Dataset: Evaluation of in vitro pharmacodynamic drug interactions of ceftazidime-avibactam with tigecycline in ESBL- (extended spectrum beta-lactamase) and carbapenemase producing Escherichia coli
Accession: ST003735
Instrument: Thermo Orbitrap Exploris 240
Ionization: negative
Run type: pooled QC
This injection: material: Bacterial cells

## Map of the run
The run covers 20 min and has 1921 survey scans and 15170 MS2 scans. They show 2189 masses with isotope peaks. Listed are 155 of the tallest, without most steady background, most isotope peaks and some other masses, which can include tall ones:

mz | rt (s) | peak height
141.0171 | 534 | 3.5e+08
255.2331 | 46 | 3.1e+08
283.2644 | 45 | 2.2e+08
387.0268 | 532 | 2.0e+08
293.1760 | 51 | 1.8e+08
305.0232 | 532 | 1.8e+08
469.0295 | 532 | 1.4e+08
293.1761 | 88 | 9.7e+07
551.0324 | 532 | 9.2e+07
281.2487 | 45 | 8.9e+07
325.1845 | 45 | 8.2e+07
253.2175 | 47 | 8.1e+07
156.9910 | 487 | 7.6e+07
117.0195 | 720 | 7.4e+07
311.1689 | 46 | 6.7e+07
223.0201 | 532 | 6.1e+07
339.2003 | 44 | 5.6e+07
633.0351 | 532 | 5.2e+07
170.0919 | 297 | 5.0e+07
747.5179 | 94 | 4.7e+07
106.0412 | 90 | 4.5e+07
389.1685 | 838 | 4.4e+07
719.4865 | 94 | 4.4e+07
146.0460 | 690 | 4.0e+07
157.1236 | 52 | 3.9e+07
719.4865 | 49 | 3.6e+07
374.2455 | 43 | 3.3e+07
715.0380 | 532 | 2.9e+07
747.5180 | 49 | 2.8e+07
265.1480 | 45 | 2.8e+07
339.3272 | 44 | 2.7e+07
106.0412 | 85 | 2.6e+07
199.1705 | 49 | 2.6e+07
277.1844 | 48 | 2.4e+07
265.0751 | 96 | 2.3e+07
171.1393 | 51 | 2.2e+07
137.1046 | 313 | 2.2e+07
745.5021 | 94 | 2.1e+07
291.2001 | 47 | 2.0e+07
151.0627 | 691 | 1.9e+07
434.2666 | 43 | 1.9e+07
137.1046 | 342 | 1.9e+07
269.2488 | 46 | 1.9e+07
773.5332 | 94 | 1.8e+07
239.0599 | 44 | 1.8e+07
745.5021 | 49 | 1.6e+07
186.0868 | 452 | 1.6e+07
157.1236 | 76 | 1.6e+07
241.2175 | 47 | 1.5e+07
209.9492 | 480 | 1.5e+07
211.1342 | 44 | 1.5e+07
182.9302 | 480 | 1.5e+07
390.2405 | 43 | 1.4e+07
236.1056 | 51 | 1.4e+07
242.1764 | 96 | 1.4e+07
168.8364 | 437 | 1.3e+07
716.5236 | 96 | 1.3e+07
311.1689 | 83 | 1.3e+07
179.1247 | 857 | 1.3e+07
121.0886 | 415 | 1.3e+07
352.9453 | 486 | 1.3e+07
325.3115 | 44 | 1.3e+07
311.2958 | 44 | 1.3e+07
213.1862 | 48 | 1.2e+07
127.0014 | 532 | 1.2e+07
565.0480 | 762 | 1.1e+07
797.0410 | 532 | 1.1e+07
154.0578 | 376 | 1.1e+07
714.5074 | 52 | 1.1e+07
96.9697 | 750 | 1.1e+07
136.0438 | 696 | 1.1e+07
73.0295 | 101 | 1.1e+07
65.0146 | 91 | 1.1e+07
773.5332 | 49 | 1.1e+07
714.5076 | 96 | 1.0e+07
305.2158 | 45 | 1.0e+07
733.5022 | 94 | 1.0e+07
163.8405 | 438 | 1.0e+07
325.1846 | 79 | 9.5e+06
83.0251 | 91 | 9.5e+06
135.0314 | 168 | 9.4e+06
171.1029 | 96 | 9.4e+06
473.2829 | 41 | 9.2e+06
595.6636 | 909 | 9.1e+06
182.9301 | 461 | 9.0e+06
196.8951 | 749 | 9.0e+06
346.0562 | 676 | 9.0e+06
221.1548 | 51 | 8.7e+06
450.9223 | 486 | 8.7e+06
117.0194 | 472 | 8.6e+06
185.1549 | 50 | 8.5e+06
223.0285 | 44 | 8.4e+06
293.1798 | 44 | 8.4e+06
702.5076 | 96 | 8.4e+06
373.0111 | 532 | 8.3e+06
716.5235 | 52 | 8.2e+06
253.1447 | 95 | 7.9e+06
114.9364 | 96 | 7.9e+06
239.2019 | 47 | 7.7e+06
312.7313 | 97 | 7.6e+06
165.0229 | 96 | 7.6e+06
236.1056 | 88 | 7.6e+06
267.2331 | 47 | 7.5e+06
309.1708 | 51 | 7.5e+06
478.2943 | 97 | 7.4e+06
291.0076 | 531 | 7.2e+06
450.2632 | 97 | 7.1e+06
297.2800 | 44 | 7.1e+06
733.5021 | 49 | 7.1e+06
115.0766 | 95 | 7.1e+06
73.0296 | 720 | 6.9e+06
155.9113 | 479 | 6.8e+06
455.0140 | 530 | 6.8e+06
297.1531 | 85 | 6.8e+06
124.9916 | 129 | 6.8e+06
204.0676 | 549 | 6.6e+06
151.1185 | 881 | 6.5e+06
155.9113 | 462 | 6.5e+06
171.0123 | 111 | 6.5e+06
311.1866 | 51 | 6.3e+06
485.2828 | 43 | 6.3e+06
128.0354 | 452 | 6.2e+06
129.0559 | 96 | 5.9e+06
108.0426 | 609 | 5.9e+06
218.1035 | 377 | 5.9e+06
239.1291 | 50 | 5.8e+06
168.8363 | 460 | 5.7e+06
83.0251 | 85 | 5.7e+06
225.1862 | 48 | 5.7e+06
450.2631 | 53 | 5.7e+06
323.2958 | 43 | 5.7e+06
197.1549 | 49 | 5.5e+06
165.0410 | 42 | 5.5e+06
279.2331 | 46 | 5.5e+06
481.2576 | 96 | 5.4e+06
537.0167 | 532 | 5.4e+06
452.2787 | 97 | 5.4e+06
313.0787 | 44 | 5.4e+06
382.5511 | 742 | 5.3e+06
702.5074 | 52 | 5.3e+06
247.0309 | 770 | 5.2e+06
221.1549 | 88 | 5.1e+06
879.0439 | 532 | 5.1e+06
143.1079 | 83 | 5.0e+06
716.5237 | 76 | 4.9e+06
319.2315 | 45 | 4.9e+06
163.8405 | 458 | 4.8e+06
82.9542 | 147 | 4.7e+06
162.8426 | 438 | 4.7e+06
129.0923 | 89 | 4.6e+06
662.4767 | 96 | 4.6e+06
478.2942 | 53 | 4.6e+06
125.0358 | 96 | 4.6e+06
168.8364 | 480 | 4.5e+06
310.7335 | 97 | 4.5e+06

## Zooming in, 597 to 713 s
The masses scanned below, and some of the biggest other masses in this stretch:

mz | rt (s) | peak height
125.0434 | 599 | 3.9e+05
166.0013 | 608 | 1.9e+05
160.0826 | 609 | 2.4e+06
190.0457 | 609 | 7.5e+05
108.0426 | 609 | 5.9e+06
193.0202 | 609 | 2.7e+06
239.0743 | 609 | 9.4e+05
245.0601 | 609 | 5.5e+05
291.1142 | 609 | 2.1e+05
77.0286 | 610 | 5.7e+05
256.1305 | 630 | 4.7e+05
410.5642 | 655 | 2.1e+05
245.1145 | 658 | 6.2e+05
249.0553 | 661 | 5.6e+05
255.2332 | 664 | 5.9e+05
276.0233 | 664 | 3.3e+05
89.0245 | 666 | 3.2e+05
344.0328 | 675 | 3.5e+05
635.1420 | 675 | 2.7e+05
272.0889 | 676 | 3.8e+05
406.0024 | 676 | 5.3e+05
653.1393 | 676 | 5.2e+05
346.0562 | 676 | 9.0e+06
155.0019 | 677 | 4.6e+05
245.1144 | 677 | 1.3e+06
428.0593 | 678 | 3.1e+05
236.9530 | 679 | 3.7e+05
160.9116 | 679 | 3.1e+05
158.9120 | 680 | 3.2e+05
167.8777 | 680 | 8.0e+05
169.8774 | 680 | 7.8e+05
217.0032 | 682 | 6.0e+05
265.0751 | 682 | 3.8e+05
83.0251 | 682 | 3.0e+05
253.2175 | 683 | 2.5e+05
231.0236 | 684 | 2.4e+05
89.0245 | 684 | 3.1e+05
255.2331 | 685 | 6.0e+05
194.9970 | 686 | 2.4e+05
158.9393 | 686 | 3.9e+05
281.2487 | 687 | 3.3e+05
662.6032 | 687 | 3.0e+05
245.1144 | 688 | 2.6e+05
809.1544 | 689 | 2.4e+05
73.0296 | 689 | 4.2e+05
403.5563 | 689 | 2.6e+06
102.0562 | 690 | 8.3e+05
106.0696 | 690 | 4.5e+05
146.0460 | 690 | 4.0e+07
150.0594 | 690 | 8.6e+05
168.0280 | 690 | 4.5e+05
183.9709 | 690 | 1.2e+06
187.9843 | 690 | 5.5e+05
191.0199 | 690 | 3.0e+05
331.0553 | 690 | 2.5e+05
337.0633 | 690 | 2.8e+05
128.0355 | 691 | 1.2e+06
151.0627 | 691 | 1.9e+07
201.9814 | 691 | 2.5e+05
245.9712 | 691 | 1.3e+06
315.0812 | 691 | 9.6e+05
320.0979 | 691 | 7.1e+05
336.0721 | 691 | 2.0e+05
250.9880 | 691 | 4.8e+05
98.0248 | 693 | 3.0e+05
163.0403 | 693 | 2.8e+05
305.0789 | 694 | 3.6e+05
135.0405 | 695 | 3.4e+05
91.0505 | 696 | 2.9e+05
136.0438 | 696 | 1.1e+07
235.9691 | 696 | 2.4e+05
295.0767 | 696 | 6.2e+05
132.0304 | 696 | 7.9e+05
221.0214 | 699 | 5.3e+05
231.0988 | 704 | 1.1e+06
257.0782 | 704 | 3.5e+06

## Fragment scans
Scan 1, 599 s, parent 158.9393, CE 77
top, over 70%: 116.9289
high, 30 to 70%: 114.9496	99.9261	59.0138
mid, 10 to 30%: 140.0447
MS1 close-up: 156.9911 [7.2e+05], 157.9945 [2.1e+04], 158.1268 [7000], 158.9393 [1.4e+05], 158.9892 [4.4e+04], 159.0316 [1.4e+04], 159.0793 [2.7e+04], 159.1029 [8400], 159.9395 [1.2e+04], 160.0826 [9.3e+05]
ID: Likely inorganic or metal-containing ion.

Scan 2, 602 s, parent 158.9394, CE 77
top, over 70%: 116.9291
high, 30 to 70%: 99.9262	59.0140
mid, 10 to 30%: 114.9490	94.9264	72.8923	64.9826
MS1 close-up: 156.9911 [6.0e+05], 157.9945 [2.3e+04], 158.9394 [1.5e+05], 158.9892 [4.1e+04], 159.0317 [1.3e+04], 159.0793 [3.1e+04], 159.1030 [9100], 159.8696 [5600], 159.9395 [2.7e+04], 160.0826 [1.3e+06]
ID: Likely inorganic or metal-containing ion.

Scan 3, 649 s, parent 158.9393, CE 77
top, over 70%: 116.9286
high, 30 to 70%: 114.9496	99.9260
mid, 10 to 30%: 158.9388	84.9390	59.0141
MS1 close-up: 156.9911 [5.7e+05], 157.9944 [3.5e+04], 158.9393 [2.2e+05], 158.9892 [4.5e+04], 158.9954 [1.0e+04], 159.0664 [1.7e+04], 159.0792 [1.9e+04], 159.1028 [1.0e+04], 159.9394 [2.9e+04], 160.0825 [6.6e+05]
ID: Likely inorganic or metal-containing ion.

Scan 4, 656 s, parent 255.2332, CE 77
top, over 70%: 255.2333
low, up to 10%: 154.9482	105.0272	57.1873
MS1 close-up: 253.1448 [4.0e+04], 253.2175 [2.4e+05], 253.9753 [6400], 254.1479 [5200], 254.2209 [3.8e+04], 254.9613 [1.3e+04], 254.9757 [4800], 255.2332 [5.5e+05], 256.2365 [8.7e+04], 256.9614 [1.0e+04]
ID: The ion is C16H31O2-. This scan alone may not settle the call.

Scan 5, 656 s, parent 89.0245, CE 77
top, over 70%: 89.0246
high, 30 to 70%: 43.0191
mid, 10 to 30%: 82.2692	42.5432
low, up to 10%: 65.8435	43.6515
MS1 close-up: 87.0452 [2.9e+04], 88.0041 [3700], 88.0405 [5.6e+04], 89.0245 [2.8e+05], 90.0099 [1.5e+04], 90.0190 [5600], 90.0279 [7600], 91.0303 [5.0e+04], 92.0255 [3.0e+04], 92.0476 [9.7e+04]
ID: The ion is C3H5O3-. This scan alone may not settle the call.

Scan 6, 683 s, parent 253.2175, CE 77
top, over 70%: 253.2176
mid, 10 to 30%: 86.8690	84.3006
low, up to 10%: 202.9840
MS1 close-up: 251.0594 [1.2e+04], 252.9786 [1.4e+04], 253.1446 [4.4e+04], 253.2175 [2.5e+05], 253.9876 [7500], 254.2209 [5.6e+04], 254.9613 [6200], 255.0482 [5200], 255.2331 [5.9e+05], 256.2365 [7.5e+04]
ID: The ion is C16H29O2-. This scan alone may not settle the call.

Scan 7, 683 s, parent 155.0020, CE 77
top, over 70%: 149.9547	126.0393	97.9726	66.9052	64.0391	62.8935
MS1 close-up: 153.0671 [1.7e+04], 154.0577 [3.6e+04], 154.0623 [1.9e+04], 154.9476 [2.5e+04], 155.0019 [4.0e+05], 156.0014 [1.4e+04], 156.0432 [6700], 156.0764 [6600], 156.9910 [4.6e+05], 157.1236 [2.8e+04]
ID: Likely inorganic or metal-containing ion.

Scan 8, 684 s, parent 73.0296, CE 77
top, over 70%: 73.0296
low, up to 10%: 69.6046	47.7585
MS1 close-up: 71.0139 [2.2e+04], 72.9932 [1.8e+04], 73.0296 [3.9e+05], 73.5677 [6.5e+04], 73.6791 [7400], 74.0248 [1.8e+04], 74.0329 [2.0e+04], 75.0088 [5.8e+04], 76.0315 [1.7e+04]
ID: Best ion formula, uncertain: C3H5O2-. This scan alone may not settle the call.

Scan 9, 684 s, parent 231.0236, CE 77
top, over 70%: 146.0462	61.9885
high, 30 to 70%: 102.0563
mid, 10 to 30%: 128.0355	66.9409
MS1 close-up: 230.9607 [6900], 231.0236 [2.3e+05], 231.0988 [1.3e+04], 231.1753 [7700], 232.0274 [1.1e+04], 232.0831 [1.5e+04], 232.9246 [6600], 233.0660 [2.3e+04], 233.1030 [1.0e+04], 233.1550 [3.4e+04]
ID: Unknown.

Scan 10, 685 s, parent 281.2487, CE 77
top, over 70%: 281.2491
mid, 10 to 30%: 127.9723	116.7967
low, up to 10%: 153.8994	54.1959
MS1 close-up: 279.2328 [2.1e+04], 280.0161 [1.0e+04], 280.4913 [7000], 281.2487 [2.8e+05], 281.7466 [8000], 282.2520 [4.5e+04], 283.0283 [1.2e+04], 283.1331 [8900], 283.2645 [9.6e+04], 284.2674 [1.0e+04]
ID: The ion is C18H33O2-. This scan alone may not settle the call.

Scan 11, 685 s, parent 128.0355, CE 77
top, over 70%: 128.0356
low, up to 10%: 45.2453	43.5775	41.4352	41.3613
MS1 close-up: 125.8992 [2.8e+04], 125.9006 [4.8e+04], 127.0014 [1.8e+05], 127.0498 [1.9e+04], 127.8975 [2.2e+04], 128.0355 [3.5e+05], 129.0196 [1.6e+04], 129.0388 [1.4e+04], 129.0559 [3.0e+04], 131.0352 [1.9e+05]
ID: Best ion formula, uncertain: C5H6NO3-. This scan alone may not settle the call.

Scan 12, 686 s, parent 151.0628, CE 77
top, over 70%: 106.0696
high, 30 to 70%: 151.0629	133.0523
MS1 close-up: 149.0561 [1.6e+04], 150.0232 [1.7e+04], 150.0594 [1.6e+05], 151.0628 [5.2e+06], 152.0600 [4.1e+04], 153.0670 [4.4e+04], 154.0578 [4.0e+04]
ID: Best ion formula, uncertain: C6H7N4O-. This scan alone may not settle the call. Much of the strong signal is not assigned to this ion.

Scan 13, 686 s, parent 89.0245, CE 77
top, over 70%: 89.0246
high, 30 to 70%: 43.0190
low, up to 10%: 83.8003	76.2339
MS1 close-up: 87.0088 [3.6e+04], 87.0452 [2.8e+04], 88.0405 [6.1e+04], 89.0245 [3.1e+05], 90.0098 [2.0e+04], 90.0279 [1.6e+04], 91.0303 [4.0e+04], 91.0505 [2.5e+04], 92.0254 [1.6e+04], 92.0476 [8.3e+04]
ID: The ion is C3H5O3-. This scan alone may not settle the call.
Peaks: 43.0190 C2H3O- | 89.0246 C3H5O3- precursor

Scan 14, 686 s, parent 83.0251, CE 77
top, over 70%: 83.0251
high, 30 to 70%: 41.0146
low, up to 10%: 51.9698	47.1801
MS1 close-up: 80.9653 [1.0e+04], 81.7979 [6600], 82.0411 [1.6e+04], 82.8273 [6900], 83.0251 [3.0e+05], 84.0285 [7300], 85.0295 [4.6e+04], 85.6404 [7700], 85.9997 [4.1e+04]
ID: The ion is C3H3N2O-. This scan alone may not settle the call.
Chance of each structure for C3H4N2O [M-H]-: 10% 1,3-Dihydroimidazol-2-one, O=c1[nH]cc[nH]1 | 90% none of these

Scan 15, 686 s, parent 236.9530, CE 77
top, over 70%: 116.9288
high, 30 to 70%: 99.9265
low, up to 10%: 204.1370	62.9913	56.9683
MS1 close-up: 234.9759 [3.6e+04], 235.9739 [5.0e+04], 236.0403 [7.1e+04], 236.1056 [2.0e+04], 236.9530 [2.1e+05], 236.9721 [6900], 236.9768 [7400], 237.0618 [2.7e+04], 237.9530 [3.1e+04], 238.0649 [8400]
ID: Likely inorganic or metal-containing ion. This scan alone may not settle the call.

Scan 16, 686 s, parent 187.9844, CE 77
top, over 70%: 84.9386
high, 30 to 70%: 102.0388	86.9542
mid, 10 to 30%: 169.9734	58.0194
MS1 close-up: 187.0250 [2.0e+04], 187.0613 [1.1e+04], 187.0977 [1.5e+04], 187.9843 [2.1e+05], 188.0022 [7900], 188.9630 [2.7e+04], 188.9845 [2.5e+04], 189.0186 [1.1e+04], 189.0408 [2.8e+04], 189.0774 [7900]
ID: Likely inorganic or metal-containing ion.

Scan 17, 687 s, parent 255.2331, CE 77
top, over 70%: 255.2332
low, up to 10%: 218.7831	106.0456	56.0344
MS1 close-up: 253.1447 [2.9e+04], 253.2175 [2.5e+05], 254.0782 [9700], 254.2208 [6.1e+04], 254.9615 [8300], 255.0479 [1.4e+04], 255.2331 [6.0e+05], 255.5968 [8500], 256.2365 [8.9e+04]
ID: The ion is C16H31O2-.

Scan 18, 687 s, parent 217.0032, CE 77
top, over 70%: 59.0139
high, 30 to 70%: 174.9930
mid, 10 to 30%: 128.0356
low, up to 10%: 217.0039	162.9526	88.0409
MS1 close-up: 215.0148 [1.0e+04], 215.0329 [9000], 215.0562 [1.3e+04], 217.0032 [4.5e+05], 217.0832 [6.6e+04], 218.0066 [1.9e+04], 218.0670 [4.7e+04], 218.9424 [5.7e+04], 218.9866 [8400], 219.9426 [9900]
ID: Precursor loses C2H2O to 174.9930. Tentative formulas, best first: C4H11O6P2-, score 0.21.

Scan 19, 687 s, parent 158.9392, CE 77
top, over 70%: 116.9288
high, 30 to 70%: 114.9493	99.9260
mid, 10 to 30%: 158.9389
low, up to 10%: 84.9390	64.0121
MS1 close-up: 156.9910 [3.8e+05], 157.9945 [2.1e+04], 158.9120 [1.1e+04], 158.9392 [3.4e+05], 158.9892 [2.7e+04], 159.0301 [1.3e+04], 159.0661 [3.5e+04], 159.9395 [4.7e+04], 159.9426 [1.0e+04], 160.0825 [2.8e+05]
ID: Likely metal adduct ion.

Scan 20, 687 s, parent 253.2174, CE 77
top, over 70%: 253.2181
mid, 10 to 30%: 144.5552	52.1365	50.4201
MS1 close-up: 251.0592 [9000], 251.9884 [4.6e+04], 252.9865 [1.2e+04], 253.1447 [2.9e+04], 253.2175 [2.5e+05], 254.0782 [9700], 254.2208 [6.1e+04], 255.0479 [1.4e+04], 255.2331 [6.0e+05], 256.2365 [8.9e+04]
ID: Best ion formula, uncertain: C16H29O2-. This scan alone may not settle the call.

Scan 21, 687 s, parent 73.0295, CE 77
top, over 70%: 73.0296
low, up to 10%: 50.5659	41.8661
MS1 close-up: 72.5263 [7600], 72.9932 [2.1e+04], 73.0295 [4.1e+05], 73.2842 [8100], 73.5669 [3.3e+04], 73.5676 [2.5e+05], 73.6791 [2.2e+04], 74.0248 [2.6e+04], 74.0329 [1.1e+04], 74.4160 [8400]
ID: The ion is C3H5O2-. This scan alone may not settle the call.

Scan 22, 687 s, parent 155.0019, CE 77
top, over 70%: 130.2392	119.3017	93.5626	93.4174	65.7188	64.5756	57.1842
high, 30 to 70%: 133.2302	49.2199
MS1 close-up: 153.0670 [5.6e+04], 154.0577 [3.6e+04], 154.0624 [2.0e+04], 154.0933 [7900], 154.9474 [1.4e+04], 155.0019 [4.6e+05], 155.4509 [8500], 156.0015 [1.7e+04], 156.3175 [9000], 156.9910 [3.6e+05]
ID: Best ion formula, uncertain: C3H7O5S-. This scan alone may not settle the call. Much of the strong signal is not assigned to this ion.

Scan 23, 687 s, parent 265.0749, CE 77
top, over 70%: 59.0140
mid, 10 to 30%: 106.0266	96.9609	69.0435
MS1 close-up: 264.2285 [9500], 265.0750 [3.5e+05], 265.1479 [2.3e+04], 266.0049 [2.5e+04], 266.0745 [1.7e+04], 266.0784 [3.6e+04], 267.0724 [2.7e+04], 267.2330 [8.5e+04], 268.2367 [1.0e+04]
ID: Best ion formula, uncertain: C10H17O6S-. This scan alone may not settle the call.
Peaks: 59.0140 C2H3O2- | 96.9609 HO4S-

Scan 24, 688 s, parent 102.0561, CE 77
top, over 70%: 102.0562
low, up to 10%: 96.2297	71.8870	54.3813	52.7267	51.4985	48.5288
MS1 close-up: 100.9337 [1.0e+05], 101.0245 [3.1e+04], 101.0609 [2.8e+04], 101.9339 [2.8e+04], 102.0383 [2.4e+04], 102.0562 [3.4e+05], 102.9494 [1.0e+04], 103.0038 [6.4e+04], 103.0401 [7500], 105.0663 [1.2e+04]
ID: The ion is C4H8NO2-. This scan alone may not settle the call.

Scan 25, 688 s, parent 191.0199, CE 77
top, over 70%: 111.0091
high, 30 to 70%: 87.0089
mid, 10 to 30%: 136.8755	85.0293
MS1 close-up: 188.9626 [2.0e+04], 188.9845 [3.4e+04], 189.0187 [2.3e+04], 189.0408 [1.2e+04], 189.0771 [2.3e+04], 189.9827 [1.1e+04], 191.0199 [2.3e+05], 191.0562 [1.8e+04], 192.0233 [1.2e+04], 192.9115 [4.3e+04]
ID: [M-H]- of C6H8O7; a weak lead is Citric acid, O=C(O)CC(O)(CC(=O)O)C(=O)O or something close to it.
Peaks: 85.0293 C4H5O2- | 87.0089 C3H3O3- | 111.0091 C5H3O3-
Chance of each structure for C6H8O7 [M-H]-: 36% Citric acid, O=C(O)CC(O)(CC(=O)O)C(=O)O | 5% 2-(dioxiran-3-ylmethyl)-2-hydroxybutanedioic acid, O=C(O)CC(O)(CC1OO1)C(=O)O | 5% 2-[(3R)-3,5,5-trihydroxy-2-oxooxolan-3-yl]acetic acid, O=C(O)CC1(O)CC(O)(O)OC1=O | 54% none of these

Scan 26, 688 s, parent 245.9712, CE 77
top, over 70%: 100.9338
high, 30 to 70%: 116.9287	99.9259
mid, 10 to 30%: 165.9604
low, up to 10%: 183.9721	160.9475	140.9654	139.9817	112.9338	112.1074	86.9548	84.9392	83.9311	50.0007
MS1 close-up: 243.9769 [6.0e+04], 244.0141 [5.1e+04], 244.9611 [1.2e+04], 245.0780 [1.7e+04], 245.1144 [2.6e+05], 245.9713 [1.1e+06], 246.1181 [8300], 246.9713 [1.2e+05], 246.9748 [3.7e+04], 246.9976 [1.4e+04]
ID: Likely inorganic or metal-containing ion.

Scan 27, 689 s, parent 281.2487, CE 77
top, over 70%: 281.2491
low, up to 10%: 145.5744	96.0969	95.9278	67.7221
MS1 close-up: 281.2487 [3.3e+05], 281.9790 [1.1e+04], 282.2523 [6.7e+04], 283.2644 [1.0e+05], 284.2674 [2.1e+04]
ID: Best ion formula, uncertain: C18H33O2-. This scan alone may not settle the call.

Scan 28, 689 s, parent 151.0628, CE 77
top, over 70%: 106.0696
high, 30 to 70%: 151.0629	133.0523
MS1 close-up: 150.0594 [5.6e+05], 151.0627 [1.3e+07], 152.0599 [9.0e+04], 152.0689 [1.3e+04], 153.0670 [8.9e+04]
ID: Best ion formula, uncertain: C6H7N4O-. This scan alone may not settle the call. Much of the strong signal is not assigned to this ion.

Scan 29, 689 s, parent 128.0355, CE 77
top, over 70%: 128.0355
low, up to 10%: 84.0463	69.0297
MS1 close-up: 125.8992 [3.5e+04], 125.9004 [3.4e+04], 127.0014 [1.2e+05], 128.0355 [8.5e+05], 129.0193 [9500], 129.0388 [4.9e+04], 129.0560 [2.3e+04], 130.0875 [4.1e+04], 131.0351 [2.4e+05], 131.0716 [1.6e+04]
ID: The ion is C5H6NO3-. This scan alone may not settle the call.
Peaks: 84.0463 C4H6NO- | 128.0355 C5H6NO3- precursor

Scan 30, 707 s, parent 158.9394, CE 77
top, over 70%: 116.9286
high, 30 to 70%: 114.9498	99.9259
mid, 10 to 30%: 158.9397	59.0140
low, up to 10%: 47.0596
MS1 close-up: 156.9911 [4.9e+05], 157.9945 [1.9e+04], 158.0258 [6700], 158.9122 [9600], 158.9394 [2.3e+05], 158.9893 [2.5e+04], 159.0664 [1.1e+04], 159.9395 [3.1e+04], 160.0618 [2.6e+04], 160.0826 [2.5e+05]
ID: Likely inorganic or metal-containing ion.

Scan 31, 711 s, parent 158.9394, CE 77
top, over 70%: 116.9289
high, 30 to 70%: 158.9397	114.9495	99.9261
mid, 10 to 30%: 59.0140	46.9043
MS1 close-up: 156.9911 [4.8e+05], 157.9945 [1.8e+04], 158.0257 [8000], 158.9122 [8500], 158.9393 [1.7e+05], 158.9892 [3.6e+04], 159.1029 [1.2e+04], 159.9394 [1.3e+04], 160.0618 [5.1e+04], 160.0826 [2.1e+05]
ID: Likely inorganic or metal-containing ion.

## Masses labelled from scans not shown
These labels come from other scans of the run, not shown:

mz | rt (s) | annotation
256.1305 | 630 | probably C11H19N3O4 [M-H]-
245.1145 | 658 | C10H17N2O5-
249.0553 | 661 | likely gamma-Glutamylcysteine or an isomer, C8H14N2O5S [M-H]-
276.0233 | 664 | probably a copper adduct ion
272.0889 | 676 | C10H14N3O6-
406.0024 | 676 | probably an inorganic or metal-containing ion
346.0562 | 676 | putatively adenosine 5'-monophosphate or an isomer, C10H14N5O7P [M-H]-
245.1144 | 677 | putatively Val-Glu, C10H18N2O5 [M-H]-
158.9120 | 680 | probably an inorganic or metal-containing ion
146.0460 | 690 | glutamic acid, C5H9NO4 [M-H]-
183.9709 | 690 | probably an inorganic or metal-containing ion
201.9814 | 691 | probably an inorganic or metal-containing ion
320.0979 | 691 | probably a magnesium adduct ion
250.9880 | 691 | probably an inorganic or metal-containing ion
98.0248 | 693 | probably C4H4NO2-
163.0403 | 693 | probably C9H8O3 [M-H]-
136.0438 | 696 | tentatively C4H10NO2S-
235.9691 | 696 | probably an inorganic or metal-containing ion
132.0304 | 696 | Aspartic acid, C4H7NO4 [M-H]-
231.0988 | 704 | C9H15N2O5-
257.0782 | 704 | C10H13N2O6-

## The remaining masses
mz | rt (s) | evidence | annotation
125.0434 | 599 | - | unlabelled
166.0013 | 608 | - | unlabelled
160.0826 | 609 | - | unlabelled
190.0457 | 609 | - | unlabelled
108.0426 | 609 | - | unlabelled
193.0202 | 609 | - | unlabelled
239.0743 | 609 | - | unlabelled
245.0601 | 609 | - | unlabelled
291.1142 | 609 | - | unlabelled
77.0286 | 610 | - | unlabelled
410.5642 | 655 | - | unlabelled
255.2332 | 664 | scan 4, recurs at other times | probably C16H31O2- (perhaps background, or a peak's tail)
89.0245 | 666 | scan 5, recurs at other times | probably C3H5O3- (perhaps background, or a peak's tail)
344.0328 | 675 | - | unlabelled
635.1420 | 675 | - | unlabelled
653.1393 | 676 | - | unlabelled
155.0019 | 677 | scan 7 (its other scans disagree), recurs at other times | probably an inorganic or metal-containing ion (perhaps background, or a peak's tail)
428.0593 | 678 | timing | probably [M-H+CH3COONa]- of the molecule that gives 346.0562 (putatively adenosine 5'-monophosphate or an isomer)
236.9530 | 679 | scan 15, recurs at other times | probably an inorganic or metal-containing ion (perhaps background, or a peak's tail)
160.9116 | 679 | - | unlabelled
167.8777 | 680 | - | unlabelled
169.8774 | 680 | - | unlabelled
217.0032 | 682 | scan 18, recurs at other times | unlabelled (perhaps background, or a peak's tail)
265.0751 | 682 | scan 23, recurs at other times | tentatively C10H17O6S- (perhaps background, or a peak's tail)
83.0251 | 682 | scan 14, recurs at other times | probably C3H3N2O- (perhaps background, or a peak's tail)
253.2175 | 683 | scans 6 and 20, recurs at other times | probably C16H29O2- (perhaps background, or a peak's tail)
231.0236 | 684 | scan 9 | unlabelled
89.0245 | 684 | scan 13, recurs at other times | probably C3H5O3- (perhaps background, or a peak's tail)
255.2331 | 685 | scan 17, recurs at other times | probably C16H31O2- (perhaps background, or a peak's tail)
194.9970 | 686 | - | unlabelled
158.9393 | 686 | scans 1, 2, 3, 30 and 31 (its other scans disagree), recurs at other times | probably an inorganic or metal-containing ion (perhaps background, or a peak's tail)
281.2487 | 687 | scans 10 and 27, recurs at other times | probably C18H33O2- (perhaps background, or a peak's tail)
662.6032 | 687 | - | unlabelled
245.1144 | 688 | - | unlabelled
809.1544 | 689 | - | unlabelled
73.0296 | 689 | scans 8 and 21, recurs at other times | tentatively C3H5O2- (perhaps background, or a peak's tail)
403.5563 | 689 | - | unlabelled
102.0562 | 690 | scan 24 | probably C4H8NO2-
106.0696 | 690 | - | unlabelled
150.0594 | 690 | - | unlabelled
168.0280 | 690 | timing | probably [M+Na-2H]- of the molecule that gives 146.0460 (glutamic acid)
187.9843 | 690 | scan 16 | probably an inorganic or metal-containing ion
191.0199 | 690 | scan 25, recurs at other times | tentatively Citric acid or an isomer, C6H8O7 [M-H]- (perhaps background, or a peak's tail)
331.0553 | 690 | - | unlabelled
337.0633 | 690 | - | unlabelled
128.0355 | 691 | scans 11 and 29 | tentatively C5H6NO3-
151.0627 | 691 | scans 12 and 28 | tentatively C6H7N4O- (the spectrum may be mixed)
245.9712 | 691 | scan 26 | probably an inorganic or metal-containing ion
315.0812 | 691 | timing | probably [2M+Na-2H]- of the molecule that gives 146.0460 (glutamic acid)
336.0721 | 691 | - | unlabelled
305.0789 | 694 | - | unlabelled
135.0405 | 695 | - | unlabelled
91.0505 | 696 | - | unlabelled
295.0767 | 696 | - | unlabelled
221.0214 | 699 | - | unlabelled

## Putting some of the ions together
- At 676 s, 2 masses probably come from one molecule, putatively adenosine 5'-monophosphate or an isomer (C10H14N5O7P): 346.0562 [M-H]- and 428.0593 [M-H+CH3COONa]-.
- At 690 s, 3 masses probably come from one molecule, glutamic acid (C5H9NO4): 146.0460 [M-H]-, 168.0280 [M+Na-2H]- and 315.0812 [2M+Na-2H]-.